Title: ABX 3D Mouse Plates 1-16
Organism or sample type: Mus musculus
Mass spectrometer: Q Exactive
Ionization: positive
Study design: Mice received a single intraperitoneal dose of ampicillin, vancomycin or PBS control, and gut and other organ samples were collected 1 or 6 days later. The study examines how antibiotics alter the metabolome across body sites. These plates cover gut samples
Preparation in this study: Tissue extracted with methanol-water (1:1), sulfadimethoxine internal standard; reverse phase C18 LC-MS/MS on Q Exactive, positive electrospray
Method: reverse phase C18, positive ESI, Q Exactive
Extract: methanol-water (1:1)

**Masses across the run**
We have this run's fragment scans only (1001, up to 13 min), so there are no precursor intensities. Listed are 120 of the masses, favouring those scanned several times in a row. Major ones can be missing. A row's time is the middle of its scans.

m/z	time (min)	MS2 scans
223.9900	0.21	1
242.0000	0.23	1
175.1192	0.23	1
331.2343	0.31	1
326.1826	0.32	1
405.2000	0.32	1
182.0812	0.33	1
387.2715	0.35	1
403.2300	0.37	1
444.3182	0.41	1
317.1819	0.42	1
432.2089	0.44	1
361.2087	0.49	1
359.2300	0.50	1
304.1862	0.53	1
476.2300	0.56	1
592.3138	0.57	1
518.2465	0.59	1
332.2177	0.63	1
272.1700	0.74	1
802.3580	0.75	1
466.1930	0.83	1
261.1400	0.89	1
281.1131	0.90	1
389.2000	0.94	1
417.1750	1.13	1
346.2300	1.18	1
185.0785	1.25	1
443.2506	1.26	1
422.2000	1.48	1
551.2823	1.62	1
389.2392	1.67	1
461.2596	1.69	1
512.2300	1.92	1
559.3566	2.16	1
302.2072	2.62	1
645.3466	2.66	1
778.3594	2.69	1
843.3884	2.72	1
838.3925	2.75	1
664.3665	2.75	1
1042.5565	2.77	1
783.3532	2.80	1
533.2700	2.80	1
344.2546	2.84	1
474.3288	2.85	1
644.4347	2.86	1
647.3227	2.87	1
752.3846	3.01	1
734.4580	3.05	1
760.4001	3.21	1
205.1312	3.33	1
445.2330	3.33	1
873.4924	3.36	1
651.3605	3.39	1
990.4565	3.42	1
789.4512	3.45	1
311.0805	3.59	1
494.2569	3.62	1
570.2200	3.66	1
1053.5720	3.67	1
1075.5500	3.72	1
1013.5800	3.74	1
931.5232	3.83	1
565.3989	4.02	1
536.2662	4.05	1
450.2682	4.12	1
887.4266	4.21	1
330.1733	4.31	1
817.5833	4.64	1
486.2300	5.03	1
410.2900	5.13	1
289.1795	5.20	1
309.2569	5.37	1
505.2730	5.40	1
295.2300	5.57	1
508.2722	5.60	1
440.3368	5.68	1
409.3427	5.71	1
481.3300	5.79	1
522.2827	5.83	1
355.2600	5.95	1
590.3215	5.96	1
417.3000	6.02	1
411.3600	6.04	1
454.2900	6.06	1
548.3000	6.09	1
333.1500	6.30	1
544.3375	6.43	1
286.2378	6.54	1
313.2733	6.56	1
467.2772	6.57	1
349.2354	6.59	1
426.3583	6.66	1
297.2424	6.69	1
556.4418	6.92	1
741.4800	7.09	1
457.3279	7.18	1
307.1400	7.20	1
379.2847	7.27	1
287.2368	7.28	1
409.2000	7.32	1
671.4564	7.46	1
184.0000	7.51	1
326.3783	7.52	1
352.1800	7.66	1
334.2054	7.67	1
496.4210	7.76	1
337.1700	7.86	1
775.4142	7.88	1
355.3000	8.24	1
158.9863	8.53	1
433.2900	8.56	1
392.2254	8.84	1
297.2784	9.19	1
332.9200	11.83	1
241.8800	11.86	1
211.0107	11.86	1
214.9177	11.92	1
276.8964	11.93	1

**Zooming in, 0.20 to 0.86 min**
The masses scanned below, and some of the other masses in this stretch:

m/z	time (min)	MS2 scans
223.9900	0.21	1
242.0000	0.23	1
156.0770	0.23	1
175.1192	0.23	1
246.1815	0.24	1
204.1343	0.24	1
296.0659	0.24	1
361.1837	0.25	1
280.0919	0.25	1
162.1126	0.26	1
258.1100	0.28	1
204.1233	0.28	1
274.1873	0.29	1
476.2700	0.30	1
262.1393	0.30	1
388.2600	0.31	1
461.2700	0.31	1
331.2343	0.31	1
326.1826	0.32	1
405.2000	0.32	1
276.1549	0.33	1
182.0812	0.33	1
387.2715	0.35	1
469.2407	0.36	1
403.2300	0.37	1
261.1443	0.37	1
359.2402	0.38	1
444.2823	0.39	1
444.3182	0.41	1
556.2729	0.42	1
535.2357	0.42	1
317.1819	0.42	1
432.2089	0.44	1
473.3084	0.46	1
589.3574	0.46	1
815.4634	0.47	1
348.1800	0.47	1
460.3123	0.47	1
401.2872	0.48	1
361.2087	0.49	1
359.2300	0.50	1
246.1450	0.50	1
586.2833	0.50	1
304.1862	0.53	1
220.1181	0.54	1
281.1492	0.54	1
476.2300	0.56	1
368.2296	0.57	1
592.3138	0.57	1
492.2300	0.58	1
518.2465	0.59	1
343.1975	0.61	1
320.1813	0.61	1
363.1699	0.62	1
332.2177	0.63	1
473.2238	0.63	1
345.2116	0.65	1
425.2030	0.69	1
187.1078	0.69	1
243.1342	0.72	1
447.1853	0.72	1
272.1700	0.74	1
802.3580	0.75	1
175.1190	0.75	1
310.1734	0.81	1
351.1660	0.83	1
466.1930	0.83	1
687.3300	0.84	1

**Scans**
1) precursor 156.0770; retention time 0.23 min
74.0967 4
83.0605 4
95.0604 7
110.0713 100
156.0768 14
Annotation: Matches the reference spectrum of histidine. Formula C6H9N3O2, ion [M+H]+, structure NC(Cc1cnc[nH]1)C(=O)O. Class: Carboxylic acids and derivatives.
Fragment ions: 83.0605 C4H7N2+ (C2H3NO2 lost); 95.0604 C5H7N2+ (CH3NO2 lost); 110.0713 C5H8N3+ histidine immonium; 156.0768 precursor

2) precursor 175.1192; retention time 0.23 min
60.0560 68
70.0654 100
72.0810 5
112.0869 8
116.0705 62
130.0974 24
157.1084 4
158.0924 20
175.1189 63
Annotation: Neutral formula C6H14N4O2 ([M+H]+); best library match Arginine, SMILES N=C(N)NCCCC(N)C(=O)O. Belongs to Organic acids and derivatives > Carboxylic acids and derivatives.
Fragment ions: 70.0654 C4H8N+; 72.0810 C4H10N+; 112.0869 C5H10N3+ (CH5NO2 lost); 116.0705 C5H10NO2+ (CH5N3 lost); 130.0974 C5H12N3O+ (CH3NO lost); 157.1084 C6H13N4O+ (H2O lost); 158.0924 C6H12N3O2+ (NH3 lost); 175.1189 precursor

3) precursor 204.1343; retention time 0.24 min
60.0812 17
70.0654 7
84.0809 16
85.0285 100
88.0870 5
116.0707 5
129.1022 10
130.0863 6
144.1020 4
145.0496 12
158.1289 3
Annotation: Composition C8H18N3O3+; not identified further.
Fragment ions: 60.0812 C3H10N+; 70.0654 C4H8N+; 84.0809 C5H10N+; 85.0285 C4H5O2+; 88.0870 C3H10N3+; 116.0707 C5H10NO2+ (C3H8N2O lost); 129.1022 C6H13N2O+ (C2H5NO2 lost); 130.0863 C6H12NO2+ (C2H6N2O lost); 144.1020 C7H14NO2+ (CH4N2O lost)

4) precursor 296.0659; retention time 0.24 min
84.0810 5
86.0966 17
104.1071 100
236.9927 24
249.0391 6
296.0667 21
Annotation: Best structure, with high confidence: Glycero-3-phosphocholine, C[N+](C)(C)CCOP(=O)([O-])OCC(O)CO (C8H20NO6P, [M+K]+). Likely class: Glycerophospholipids.
Ranked candidates for C8H20NO6P [M+K]+: Glycero-3-phosphocholine, C[N+](C)(C)CCOP(=O)([O-])OCC(O)CO (94%); not listed (6%)
Fragment ions: 84.0810 C5H10N+; 86.0966 C5H12N+; 104.1071 C5H14NO+ choline; 236.9927 C5H11KO6P+ (C3H9N lost); 296.0667 precursor

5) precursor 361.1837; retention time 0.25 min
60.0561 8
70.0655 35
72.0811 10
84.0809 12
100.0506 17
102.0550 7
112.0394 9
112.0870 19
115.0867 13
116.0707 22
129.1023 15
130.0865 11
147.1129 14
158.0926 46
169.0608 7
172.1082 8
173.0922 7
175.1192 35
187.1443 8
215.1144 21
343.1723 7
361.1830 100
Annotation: Ion C13H25N6O6+, likely [M+H]+ of C13H24N6O6; structure open. Likely class: Polypeptides.
Fragment ions: 70.0655 C4H8N+; 72.0811 C4H10N+; 84.0809 C5H10N+; 100.0506 C3H6N3O+; 102.0550 C4H8NO2+; 112.0394 C5H6NO2+; 112.0870 C5H10N3+; 115.0867 C5H11N2O+; 116.0707 C5H10NO2+; 129.1023 C6H13N2O+; 130.0865 C6H12NO2+; 147.1129 C6H15N2O2+; 158.0926 C6H12N3O2+; 169.0608 C7H9N2O3+; 172.1082 C7H14N3O2+; 173.0922 C7H13N2O3+; 175.1192 C6H15N4O2+; 187.1443 C9H19N2O2+; 215.1144 C8H15N4O3+; 343.1723 C13H23N6O5+ (H2O lost); 361.1830 precursor

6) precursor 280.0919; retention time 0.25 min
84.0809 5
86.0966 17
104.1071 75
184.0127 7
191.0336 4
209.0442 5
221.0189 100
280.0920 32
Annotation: Comes out with scan 4, and together they fit one molecule, C8H20NO6P, as [M+K]+ there and [M+Na]+ here. Best structure, with high confidence: Glycero-3-phosphocholine, C[N+](C)(C)CCOP(=O)([O-])OCC(O)CO (C8H20NO6P, [M+Na]+). Likely class: Glycerophospholipids.
Ranked candidates for C8H20NO6P [M+Na]+: Glycero-3-phosphocholine, C[N+](C)(C)CCOP(=O)([O-])OCC(O)CO (97%); not listed (3%)
Fragment ions: 84.0809 C5H10N+; 86.0966 C5H12N+; 104.1071 C5H14NO+ choline; 221.0189 C5H11NaO6P+ (C3H9N lost); 280.0920 precursor

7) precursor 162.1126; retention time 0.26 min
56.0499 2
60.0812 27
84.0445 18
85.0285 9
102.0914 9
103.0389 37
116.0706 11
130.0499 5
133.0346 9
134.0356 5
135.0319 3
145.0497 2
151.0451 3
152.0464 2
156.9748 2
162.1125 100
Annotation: Composition C7H16NO3+; not identified further. Likely class: Organonitrogen compounds.
Fragment ions: 56.0499 C3H6N+; 60.0812 C3H10N+; 84.0445 C4H6NO+; 85.0285 C4H5O2+; 102.0914 C5H12NO+ (C2H4O2 lost); 103.0389 C4H7O3+ (C3H9N lost); 116.0706 C5H10NO2+ (C2H6O lost); 162.1125 precursor

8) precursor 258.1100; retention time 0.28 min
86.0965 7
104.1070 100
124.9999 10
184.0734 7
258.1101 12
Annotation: Elutes with scan 4, and the two masses fit one molecule, C8H20NO6P, as [M+K]+ there and [M+H]+ here. Going by this scan only: Putatively Glycero-3-phosphocholine (C8H21NO6P, [M]+): C[N+](C)(C)CCOP(=O)(O)OCC(O)CO. (Lipids and lipid-like molecules / Glycerophospholipids).
Fragment ions: 86.0965 C5H12N+; 104.1070 C5H14NO+; 124.9999 C2H6O4P+; 184.0734 C5H15NO4P+ (C3H6O2 lost); 258.1101 precursor

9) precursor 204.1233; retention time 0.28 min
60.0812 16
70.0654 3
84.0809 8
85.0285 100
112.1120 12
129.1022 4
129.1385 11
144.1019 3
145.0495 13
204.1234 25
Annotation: [M]+ of C9H18NO4. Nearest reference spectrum Acetylcarnitine, CC(=O)OC(CC(=O)O)C[N+](C)(C)C; the fit is partial, so an isomer is as likely. Compound class: Fatty Acyls.
Fragment ions: 60.0812 C3H10N+; 85.0285 C4H5O2+; 144.1019 C7H14NO2+ (C2H4O2 lost); 145.0495 C6H9O4+ (C3H9N lost); 204.1234 precursor

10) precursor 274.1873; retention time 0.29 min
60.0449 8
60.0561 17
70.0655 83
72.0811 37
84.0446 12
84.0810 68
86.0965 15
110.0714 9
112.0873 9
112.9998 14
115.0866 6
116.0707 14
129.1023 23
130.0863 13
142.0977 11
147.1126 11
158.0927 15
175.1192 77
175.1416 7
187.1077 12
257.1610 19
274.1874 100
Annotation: Ion C11H24N5O3+, likely [M+H]+ of C11H23N5O3; structure open. Likely class: Carboxylic acids and derivatives.
Ranked candidates for C11H23N5O3 [M+H]+: Arg-Val, CC(C)C(NC(=O)C(N)CCCNC(=N)N)C(=O)O (6%); Valylarginine, CC(C)C(N)C(=O)NC(CCCNC(=N)N)C(=O)O (4%); not listed (90%)
Fragment ions: 60.0449 C2H6NO+; 70.0655 C4H8N+; 72.0811 C4H10N+; 84.0446 C4H6NO+; 84.0810 C5H10N+; 86.0965 C5H12N+; 110.0714 C5H8N3+; 112.0873 C5H10N3+; 115.0866 C5H11N2O+; 116.0707 C5H10NO2+; 129.1023 C6H13N2O+; 130.0863 C6H12NO2+; 142.0977 C6H12N3O+; 147.1126 C6H15N2O2+; 158.0927 C6H12N3O2+; 175.1192 C6H15N4O2+ (C5H9NO lost); 187.1077 C8H15N2O3+ (C3H9N3 lost); 257.1610 C11H21N4O3+ (NH3 lost); 274.1874 precursor

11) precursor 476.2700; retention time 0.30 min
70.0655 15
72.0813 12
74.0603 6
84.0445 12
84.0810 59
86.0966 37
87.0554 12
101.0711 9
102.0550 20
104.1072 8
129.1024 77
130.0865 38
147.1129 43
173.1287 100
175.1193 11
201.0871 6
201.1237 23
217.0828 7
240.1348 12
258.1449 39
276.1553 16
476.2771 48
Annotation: Ion C20H38N5O8+, likely [M+H]+ of C20H37N5O8; structure open. Likely class: Polypeptides.
Ranked candidates for C20H37N5O8 [M+H]+: CC(C)CC(NC(=O)C(N)CO)C(=O)NC(CCC(=O)O)C(=O)NC(CCCCN)C(=O)O (in silico) (6%); CCC(C)C(NC(=O)C(N)CO)C(=O)NC(CCC(=O)O)C(=O)NC(CCCCN)C(=O)O (in silico) (4%); CC(C)CC(N)C(=O)NC(CO)C(=O)NC(CCC(=O)O)C(=O)NC(CCCCN)C(=O)O (in silico) (3%); not listed (87%)
Fragment ions: 70.0655 C4H8N+; 72.0813 C4H10N+; 74.0603 C3H8NO+; 84.0445 C4H6NO+; 84.0810 C5H10N+; 86.0966 C5H12N+; 87.0554 C3H7N2O+; 101.0711 C4H9N2O+; 102.0550 C4H8NO2+; 104.1072 C5H14NO+; 129.1024 C6H13N2O+; 130.0865 C6H12NO2+; 147.1129 C6H15N2O2+; 173.1287 C8H17N2O2+; 175.1193 C6H15N4O2+; 201.0871 C8H13N2O4+; 201.1237 C9H17N2O3+; 217.0828 C8H13N2O5+; 240.1348 C11H18N3O3+; 258.1449 C11H20N3O4+; 276.1553 C11H22N3O5+; 476.2771 precursor

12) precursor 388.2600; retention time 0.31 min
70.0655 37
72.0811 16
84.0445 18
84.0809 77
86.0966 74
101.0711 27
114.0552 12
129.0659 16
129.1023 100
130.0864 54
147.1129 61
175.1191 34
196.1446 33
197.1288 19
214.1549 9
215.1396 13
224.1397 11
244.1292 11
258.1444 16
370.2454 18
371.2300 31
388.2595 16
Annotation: C22H34N3O3+ fits the precursor's mass; [M+H]+ of C22H33N3O3. Structure not assigned.
Fragment ions: 70.0655 C4H8N+; 72.0811 C4H10N+; 84.0445 C4H6NO+; 84.0809 C5H10N+; 86.0966 C5H12N+; 101.0711 C4H9N2O+; 114.0552 C5H8NO2+; 129.0659 C5H9N2O2+; 129.1023 C6H13N2O+; 130.0864 C6H12NO2+; 147.1129 C6H15N2O2+; 196.1446 C10H18N3O+; 197.1288 C10H17N2O2+; 214.1549 C10H20N3O2+; 215.1396 C10H19N2O3+; 224.1397 C11H18N3O2+; 388.2595 precursor

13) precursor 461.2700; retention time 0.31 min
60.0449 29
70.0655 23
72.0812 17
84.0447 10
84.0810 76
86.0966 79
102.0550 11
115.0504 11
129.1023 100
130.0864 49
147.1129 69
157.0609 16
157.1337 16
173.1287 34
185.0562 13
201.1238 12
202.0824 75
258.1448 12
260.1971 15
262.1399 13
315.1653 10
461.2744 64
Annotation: Ion C19H37N6O7+, likely [M+H]+ of C19H36N6O7; structure open. Likely class: Polypeptides.
Fragment ions: 60.0449 C2H6NO+; 70.0655 C4H8N+; 72.0812 C4H10N+; 84.0447 C4H6NO+; 84.0810 C5H10N+; 86.0966 C5H12N+; 102.0550 C4H8NO2+; 115.0504 C4H7N2O2+; 129.1023 C6H13N2O+; 130.0864 C6H12NO2+; 147.1129 C6H15N2O2+; 157.0609 C6H9N2O3+; 157.1337 C8H17N2O+; 173.1287 C8H17N2O2+; 185.0562 C7H9N2O4+; 201.1238 C9H17N2O3+; 202.0824 C7H12N3O4+; 258.1448 C11H20N3O4+; 260.1971 C12H26N3O3+; 262.1399 C10H20N3O5+; 461.2744 precursor

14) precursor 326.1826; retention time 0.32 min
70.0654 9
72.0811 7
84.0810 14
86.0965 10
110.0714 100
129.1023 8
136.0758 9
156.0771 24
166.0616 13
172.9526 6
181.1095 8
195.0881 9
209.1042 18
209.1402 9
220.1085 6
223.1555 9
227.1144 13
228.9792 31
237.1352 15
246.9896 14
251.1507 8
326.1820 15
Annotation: Ion C14H24N5O4+, likely [M+H]+ of C14H23N5O4; structure open. Likely class: Polypeptides.
Fragment ions: 70.0654 C4H8N+; 72.0811 C4H10N+; 84.0810 C5H10N+; 86.0965 C5H12N+; 110.0714 C5H8N3+; 129.1023 C6H13N2O+; 136.0758 C8H10NO+; 156.0771 C6H10N3O2+; 166.0616 C7H8N3O2+; 181.1095 C8H13N4O+; 195.0881 C8H11N4O2+; 209.1042 C9H13N4O2+; 209.1402 C10H17N4O+; 220.1085 C11H14N3O2+; 223.1555 C11H19N4O+; 227.1144 C9H15N4O3+ (C5H9NO lost); 237.1352 C11H17N4O2+ (C3H7NO2 lost); 251.1507 C12H19N4O2+ (C2H5NO2 lost); 326.1820 precursor

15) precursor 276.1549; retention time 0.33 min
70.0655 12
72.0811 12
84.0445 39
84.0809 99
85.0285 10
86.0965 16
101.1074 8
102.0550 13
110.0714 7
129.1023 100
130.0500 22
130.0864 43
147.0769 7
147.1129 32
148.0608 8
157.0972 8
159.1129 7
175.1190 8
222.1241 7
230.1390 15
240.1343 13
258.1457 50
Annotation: Composition C11H22N3O5+; not identified further. Likely class: Carboxylic acids and derivatives.
Fragment ions: 70.0655 C4H8N+; 72.0811 C4H10N+; 84.0445 C4H6NO+; 84.0809 C5H10N+; 85.0285 C4H5O2+; 86.0965 C5H12N+; 101.1074 C5H13N2+; 102.0550 C4H8NO2+; 110.0714 C5H8N3+; 129.1023 C6H13N2O+; 130.0500 C5H8NO3+; 130.0864 C6H12NO2+; 147.0769 C5H11N2O3+; 147.1129 C6H15N2O2+; 148.0608 C5H10NO4+; 157.0972 C7H13N2O2+; 159.1129 C7H15N2O2+; 222.1241 C11H16N3O2+ (3 H2O lost); 240.1343 C11H18N3O3+ (2 H2O lost); 258.1457 C11H20N3O4+ (H2O lost)

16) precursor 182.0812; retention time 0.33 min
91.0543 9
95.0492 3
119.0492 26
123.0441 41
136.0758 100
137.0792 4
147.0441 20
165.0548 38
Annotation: Putatively Tyrosine (C9H11NO3, [M+H]+): NC(Cc1ccc(O)cc1)C(=O)O. (Organic acids and derivatives > Carboxylic acids and derivatives).
Fragment ions: 91.0543 C7H7+ (C2H5NO3 lost); 95.0492 C6H7O+ (C3H5NO2 lost); 119.0492 C8H7O+ (CH5NO2 lost); 123.0441 C7H7O2+ (C2H5NO lost); 136.0758 C8H10NO+ (CH2O2 lost); 147.0441 C9H7O2+ (H2O + NH3 lost); 165.0548 C9H9O3+ (NH3 lost)

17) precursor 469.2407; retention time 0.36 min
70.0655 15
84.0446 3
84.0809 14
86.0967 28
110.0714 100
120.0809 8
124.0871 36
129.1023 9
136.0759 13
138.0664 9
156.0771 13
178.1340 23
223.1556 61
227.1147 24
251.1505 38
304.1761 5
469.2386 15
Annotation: Ion C20H33N6O7+, likely [M+H]+ of C20H32N6O7; structure open. Likely class: Polypeptides.
Ranked candidates for C20H32N6O7 [M+H]+: CC(C)CC(N)C(=O)NC(Cc1cnc[nH]1)C(=O)NC(C)C(=O)NC(CCC(=O)O)C(=O)O (in silico) (8%); CCC(C)C(N)C(=O)NC(Cc1cnc[nH]1)C(=O)NC(C)C(=O)NC(CCC(=O)O)C(=O)O (in silico) (4%); CCC(C)C(NC(=O)C(N)Cc1cnc[nH]1)C(=O)NC(C)C(=O)NC(CCC(=O)O)C(=O)O (in silico) (3%); not listed (85%)
Fragment ions: 70.0655 C4H8N+; 84.0809 C5H10N+; 86.0967 C5H12N+; 110.0714 C5H8N3+; 120.0809 C8H10N+; 124.0871 C6H10N3+; 129.1023 C6H13N2O+; 136.0759 C8H10NO+; 138.0664 C6H8N3O+; 156.0771 C6H10N3O2+; 178.1340 C10H16N3+; 223.1556 C11H19N4O+; 227.1147 C9H15N4O3+; 469.2386 precursor

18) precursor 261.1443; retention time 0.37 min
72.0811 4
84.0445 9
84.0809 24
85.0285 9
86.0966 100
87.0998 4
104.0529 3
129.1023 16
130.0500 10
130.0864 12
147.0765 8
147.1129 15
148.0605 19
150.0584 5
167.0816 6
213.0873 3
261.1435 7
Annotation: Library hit: Leu-Glu; C11H20N2O5; [M+H]+; C(=O)(NC(CCC(=O)O)C(=O)O)C(N)CC(C)C. Stereochemistry is not determined. Class: Carboxylic acids and derivatives.
Fragment ions: 72.0811 C4H10N+; 84.0445 C4H6NO+; 84.0809 C5H10N+; 85.0285 C4H5O2+; 86.0966 C5H12N+; 129.1023 C6H13N2O+; 130.0500 C5H8NO3+; 130.0864 C6H12NO2+; 147.0765 C5H11N2O3+; 147.1129 C6H15N2O2+; 148.0605 C5H10NO4+; 261.1435 precursor

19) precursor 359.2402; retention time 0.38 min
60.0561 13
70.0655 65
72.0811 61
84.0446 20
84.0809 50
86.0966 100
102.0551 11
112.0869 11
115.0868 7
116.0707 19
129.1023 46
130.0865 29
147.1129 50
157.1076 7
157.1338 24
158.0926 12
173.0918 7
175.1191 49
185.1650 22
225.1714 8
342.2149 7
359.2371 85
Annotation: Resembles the [M+H]+ spectrum of leucylisoleucylarginine (CCC(C)C(NC(=O)C(N)CC(C)C)C(=O)NC(CCCN=C(N)N)C(=O)O, m/z 401.2871); the precursor differs by -C3H6. So [M+H]+ of C15H30N6O4. The formula is firmer than the structure.
Fragment ions: 70.0655 C4H8N+; 72.0811 C4H10N+; 84.0446 C4H6NO+; 84.0809 C5H10N+; 86.0966 C5H12N+; 102.0551 C4H8NO2+; 112.0869 C5H10N3+; 115.0868 C5H11N2O+; 116.0707 C5H10NO2+; 129.1023 C6H13N2O+; 130.0865 C6H12NO2+; 147.1129 C6H15N2O2+; 157.1338 C8H17N2O+; 158.0926 C6H12N3O2+; 173.0918 C7H13N2O3+; 175.1191 C6H15N4O2+; 342.2149 C15H28N5O4+ (NH3 lost); 359.2371 precursor

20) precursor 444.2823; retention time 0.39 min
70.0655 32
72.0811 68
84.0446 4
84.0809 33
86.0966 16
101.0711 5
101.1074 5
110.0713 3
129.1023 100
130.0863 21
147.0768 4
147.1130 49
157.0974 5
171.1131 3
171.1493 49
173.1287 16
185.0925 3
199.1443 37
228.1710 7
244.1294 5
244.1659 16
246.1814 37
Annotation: Ion C20H38N5O6+, likely [M+H]+ of C20H37N5O6; structure open.
Fragment ions: 70.0655 C4H8N+; 72.0811 C4H10N+; 84.0446 C4H6NO+; 84.0809 C5H10N+; 86.0966 C5H12N+; 101.0711 C4H9N2O+; 101.1074 C5H13N2+; 129.1023 C6H13N2O+; 130.0863 C6H12NO2+; 147.0768 C5H11N2O3+; 147.1130 C6H15N2O2+; 157.0974 C7H13N2O2+; 171.1493 C9H19N2O+; 173.1287 C8H17N2O2+; 199.1443 C10H19N2O2+; 228.1710 C11H22N3O2+; 244.1294 C10H18N3O4+; 244.1659 C11H22N3O3+; 246.1814 C11H24N3O3+

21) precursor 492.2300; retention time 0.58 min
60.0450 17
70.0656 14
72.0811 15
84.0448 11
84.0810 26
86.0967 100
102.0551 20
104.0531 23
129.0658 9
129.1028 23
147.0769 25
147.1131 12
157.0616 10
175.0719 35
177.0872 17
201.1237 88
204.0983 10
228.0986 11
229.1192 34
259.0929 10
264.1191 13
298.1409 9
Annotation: Ion C19H34N5O10+, likely [M+H]+ of C19H33N5O10; structure open. Likely class: Polypeptides.
Ranked candidates for C19H33N5O10 [M+H]+: CC(C)CC(NC(=O)C(N)CC(=O)O)C(=O)NC(CO)C(=O)NC(CO)C(=O)NC(C)C(=O)O (in silico) (14%); not listed (86%)
Fragment ions: 60.0450 C2H6NO+; 70.0656 C4H8N+; 72.0811 C4H10N+; 84.0448 C4H6NO+; 84.0810 C5H10N+; 86.0967 C5H12N+; 102.0551 C4H8NO2+; 129.0658 C5H9N2O2+; 129.1028 C6H13N2O+; 147.0769 C5H11N2O3+; 147.1131 C6H15N2O2+; 157.0616 C6H9N2O3+; 175.0719 C6H11N2O4+; 177.0872 C6H13N2O4+; 201.1237 C9H17N2O3+; 204.0983 C7H14N3O4+; 228.0986 C9H14N3O4+; 229.1192 C10H17N2O4+; 259.0929 C10H15N2O6+; 264.1191 C9H18N3O6+; 298.1409 C13H20N3O5+

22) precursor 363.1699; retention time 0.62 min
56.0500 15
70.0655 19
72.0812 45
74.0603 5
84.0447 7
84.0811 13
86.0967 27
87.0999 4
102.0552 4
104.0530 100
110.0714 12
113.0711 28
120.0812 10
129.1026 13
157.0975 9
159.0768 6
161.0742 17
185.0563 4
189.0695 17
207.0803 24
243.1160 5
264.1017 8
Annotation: Ion C14H27N4O5S+, likely [M+H]+ of C14H26N4O5S; structure open. Likely class: Polypeptides.
Ranked candidates for C14H26N4O5S [M+H]+: CSCCC(NC(=O)CNC(=O)C(N)C(C)C)C(=O)NCC(=O)O (in silico) (11%); not listed (89%)
Fragment ions: 56.0500 C3H6N+; 70.0655 C4H8N+; 72.0812 C4H10N+; 74.0603 C3H8NO+; 84.0447 C4H6NO+; 84.0811 C5H10N+; 86.0967 C5H12N+; 102.0552 C4H8NO2+; 104.0530 C4H10NS+; 110.0714 C5H8N3+; 113.0711 C5H9N2O+; 120.0812 C8H10N+; 129.1026 C6H13N2O+; 157.0975 C7H13N2O2+; 159.0768 C6H11N2O3+; 161.0742 C6H13N2OS+; 189.0695 C7H13N2O2S+; 207.0803 C7H15N2O3S+; 243.1160 C11H19N2O2S+; 264.1017 C9H18N3O4S+ (C5H9NO lost)

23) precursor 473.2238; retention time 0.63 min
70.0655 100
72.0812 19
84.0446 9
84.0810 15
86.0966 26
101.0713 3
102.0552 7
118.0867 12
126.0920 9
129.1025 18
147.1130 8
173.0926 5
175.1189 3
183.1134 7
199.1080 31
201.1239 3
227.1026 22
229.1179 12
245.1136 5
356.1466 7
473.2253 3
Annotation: Ion C20H33N4O9+, likely [M+H]+ of C20H32N4O9; structure open.
Ranked candidates for C20H32N4O9 [M+H]+: CC(C)C(NC(=O)C(CCC(=O)O)NC(=O)C(CCC(=O)O)NC(=O)C1CCCN1)C(=O)O (in silico) (12%); not listed (88%)
Fragment ions: 70.0655 C4H8N+; 72.0812 C4H10N+; 84.0446 C4H6NO+; 84.0810 C5H10N+; 86.0966 C5H12N+; 102.0552 C4H8NO2+; 118.0867 C5H12NO2+; 126.0920 C7H12NO+; 129.1025 C6H13N2O+; 147.1130 C6H15N2O2+; 173.0926 C7H13N2O3+; 183.1134 C9H15N2O2+; 199.1080 C9H15N2O3+; 227.1026 C10H15N2O4+; 229.1179 C10H17N2O4+; 245.1136 C10H17N2O5+; 356.1466 C15H22N3O7+; 473.2253 precursor

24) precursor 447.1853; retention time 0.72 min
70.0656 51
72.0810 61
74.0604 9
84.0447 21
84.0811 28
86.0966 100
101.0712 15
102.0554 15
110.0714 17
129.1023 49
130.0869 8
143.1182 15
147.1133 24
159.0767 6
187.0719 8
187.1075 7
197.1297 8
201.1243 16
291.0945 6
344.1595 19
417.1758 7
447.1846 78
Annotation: Ion C19H28N4NaO7+, likely [M+Na]+ of C19H28N4O7; structure open. Likely class: Polypeptides. This ion alone may not settle the call.
Fragment ions: 70.0656 C4H8N+; 72.0810 C4H10N+; 74.0604 C3H8NO+; 84.0447 C4H6NO+; 84.0811 C5H10N+; 86.0966 C5H12N+; 101.0712 C4H9N2O+; 102.0554 C4H8NO2+; 110.0714 C5H8N3+; 129.1023 C6H13N2O+; 130.0869 C6H12NO2+; 143.1182 C7H15N2O+; 147.1133 C6H15N2O2+; 159.0767 C6H11N2O3+; 187.0719 C7H11N2O4+; 187.1075 C8H15N2O3+; 417.1758 C18H26N4NaO6+ (CH2O lost); 447.1846 precursor

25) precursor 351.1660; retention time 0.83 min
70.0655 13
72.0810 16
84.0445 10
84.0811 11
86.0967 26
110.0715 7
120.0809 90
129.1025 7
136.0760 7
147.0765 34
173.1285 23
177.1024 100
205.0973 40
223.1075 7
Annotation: Ion C16H23N4O5+, likely [M+H]+ of C16H22N4O5; structure open.
Ranked candidates for C16H22N4O5 [M+H]+: Gly-Phe-Gln, NCC(=O)NC(Cc1ccccc1)C(=O)NC(CCC(N)=O)C(=O)O (47%); not listed (53%)
Fragment ions: 70.0655 C4H8N+; 72.0810 C4H10N+; 84.0445 C4H6NO+; 84.0811 C5H10N+; 86.0967 C5H12N+; 110.0715 C5H8N3+; 120.0809 C8H10N+; 129.1025 C6H13N2O+; 136.0760 C8H10NO+; 147.0765 C5H11N2O3+; 173.1285 C8H17N2O2+; 177.1024 C10H13N2O+; 205.0973 C11H13N2O2+; 223.1075 C11H15N2O3+

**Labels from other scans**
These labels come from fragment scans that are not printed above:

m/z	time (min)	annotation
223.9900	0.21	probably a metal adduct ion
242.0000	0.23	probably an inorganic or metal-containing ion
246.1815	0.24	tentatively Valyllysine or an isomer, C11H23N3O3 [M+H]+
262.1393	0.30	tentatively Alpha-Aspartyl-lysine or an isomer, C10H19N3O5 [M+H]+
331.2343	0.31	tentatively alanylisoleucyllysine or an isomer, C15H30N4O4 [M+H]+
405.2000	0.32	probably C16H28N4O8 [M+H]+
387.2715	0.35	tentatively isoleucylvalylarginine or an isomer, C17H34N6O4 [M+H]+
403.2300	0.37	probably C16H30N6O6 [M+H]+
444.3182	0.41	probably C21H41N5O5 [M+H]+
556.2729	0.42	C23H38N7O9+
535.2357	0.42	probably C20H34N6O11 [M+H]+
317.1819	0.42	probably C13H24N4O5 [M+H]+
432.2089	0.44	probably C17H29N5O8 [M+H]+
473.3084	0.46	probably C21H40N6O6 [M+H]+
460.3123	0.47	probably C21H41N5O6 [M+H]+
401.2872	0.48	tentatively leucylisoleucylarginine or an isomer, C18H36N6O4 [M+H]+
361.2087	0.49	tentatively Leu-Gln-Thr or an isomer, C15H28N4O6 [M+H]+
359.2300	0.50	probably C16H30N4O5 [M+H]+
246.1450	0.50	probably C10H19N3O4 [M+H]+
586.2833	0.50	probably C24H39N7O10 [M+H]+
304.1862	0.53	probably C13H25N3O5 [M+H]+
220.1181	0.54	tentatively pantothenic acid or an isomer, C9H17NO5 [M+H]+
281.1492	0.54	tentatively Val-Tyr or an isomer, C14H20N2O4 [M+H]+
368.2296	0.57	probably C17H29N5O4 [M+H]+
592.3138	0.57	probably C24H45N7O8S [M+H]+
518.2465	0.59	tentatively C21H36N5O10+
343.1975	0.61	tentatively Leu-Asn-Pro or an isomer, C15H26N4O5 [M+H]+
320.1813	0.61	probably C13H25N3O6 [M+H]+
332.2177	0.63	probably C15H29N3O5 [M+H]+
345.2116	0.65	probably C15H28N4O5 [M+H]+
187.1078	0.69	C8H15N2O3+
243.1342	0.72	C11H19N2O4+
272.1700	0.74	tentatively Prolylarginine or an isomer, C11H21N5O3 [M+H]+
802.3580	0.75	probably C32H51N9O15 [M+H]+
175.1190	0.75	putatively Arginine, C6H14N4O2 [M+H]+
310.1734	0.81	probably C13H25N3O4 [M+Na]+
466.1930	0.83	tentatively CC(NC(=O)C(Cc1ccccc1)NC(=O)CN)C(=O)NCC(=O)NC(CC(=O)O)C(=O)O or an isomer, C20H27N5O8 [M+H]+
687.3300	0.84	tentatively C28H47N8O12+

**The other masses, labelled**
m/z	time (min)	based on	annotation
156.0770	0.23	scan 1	putatively histidine, C6H9N3O2 [M+H]+
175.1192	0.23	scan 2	putatively Arginine, C6H14N4O2 [M+H]+
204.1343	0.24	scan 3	C8H18N3O3+
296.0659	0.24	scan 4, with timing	probably [M+K]+ of the molecule that gives 280.0919 (Glycero-3-phosphocholine)
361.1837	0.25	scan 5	probably C13H24N6O6 [M+H]+
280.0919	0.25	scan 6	Glycero-3-phosphocholine, C8H20NO6P [M+Na]+
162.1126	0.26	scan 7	C7H16NO3+
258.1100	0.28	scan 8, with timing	putatively Glycero-3-phosphocholine, C8H21NO6P [M]+, though it may just be [M+H]+ of the molecule that gives 280.0919 (Glycero-3-phosphocholine)
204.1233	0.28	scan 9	tentatively Acetylcarnitine or an isomer, C9H18NO4 [M]+
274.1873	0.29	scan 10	probably C11H23N5O3 [M+H]+
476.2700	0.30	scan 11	probably C20H37N5O8 [M+H]+
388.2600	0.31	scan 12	probably C22H33N3O3 [M+H]+
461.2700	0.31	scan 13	probably C19H36N6O7 [M+H]+
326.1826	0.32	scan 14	probably C14H23N5O4 [M+H]+
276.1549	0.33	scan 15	C11H22N3O5+
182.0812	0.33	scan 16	putatively Tyrosine, C9H11NO3 [M+H]+
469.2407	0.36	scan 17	probably C20H32N6O7 [M+H]+
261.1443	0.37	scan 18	putatively Leu-Glu or an isomer, C11H20N2O5 [M+H]+
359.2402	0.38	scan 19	probably C15H30N6O4 [M+H]+
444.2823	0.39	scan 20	probably C20H37N5O6 [M+H]+
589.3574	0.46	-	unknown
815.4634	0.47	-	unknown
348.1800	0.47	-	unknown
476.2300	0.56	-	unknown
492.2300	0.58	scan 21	probably C19H33N5O10 [M+H]+
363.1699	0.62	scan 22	probably C14H26N4O5S [M+H]+
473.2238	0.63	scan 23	probably C20H32N4O9 [M+H]+
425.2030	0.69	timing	probably [M+H]+ of the molecule that gives 447.1853 (C19H28N4O7)
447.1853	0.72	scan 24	probably C19H28N4O7 [M+Na]+
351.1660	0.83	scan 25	probably C16H22N4O5 [M+H]+

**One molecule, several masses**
- At 0.25 min, 2 masses probably come from one molecule, Glycero-3-phosphocholine (C8H20NO6P): 280.0919 [M+Na]+ and 296.0659 [M+K]+.
- At 0.72 min, 2 masses probably come from one molecule, C19H28N4O7: 447.1853 [M+Na]+ and 425.2030 [M+H]+.